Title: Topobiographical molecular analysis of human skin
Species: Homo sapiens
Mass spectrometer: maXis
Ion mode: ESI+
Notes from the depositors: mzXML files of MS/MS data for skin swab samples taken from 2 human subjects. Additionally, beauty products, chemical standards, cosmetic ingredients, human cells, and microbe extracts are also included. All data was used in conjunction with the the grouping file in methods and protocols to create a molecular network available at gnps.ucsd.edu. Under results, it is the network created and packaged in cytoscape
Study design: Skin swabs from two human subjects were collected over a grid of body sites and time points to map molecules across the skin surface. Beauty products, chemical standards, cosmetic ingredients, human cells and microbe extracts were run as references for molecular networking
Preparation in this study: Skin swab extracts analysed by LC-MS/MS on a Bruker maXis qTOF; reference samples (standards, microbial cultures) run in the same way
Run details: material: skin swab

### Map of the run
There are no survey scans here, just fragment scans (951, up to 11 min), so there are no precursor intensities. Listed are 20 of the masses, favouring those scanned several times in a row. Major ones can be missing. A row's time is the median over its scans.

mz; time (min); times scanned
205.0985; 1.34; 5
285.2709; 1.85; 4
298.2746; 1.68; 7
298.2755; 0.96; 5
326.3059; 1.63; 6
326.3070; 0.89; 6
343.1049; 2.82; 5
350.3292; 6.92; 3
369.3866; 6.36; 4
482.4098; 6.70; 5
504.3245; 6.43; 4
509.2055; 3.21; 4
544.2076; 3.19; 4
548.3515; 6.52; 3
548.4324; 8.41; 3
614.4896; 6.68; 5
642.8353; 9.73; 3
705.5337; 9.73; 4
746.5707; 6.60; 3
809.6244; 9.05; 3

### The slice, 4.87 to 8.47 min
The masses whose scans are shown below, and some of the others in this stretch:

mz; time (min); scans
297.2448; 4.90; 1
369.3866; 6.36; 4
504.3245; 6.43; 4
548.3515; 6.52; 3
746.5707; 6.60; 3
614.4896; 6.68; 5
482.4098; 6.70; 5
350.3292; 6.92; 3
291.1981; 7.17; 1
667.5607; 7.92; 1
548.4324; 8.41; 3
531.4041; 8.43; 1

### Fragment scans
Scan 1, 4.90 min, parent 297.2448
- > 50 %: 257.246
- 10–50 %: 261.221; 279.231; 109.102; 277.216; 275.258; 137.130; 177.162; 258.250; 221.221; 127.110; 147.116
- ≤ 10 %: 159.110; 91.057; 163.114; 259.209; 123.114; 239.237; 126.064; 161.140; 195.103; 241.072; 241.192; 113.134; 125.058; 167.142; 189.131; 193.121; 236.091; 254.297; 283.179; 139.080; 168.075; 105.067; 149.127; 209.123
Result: Best ion formula, uncertain: C18H33O3+.
Peaks: 109.102 C8H13+ | 123.114 C9H15+ | 125.058 C7H9O2+ | 127.110 C8H15O+ | 137.130 C10H17+ | 147.116 C11H15+ | 167.142 C11H19O+ | 177.162 C13H21+ | 239.237 C16H31O+ (C2H2O2 lost) | 261.221 C18H29O+ (2 H2O lost) | 279.231 C18H31O2+ (H2O lost)

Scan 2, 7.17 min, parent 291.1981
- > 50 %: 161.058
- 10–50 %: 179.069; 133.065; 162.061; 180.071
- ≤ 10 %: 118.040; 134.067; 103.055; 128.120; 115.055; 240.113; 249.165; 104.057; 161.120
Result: Best ion formula, uncertain: C18H27O3+. A better scan would help confirm this.
Ranked candidates for C18H26O3 [M+H]+: 45% Octinoxate, CCCCC(CC)COC(=O)C=Cc1ccc(OC)cc1 | 55% none of these
Peaks: 103.055 C8H7+ | 133.065 C9H9O+ | 161.058 C10H9O2+ | 179.069 C10H11O3+

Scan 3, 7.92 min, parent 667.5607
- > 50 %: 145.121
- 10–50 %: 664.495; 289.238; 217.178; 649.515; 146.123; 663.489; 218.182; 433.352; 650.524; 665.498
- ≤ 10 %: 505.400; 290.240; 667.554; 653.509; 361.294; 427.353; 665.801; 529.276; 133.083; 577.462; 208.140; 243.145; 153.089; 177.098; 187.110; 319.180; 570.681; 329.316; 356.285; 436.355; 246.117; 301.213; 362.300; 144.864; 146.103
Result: Best ion formula, uncertain: C36H76NO9+. The selected precursor is its M+1 isotope peak.

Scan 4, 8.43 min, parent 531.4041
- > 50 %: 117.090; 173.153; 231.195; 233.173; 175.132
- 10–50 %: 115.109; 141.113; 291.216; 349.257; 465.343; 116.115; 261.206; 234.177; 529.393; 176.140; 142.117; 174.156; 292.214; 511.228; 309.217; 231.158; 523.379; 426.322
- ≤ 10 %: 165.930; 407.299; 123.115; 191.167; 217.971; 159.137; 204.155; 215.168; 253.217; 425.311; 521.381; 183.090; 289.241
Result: Best ion formula, uncertain: C33H55O5+.
Peaks: 115.109 C7H15O+ | 117.090 C6H13O2+ | 123.115 C9H15+ | 159.137 C9H19O2+ | 173.153 C10H21O2+ | 175.132 C9H19O3+ | 231.158 C12H23O4+ | 231.195 C13H27O3+ | 233.173 C12H25O4+ | 253.217 C16H29O2+ | 261.206 C14H29O4+ | 291.216 C15H31O5+

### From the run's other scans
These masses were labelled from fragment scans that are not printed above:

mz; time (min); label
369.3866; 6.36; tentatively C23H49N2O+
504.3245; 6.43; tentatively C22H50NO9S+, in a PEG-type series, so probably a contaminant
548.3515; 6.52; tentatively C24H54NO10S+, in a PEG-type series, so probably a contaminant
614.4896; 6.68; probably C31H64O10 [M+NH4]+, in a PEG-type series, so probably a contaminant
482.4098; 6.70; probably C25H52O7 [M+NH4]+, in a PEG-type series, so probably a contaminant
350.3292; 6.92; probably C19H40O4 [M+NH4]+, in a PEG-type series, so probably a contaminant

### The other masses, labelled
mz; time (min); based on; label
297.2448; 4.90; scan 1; tentatively C18H33O3+
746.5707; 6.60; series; probably a PEG-type polymer or detergent, one of a series 44.026 Da apart in neutral mass
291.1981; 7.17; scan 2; tentatively C18H27O3+
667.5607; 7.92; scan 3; perhaps an isotope peak of C36H76NO9+
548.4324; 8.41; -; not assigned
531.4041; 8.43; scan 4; tentatively C33H55O5+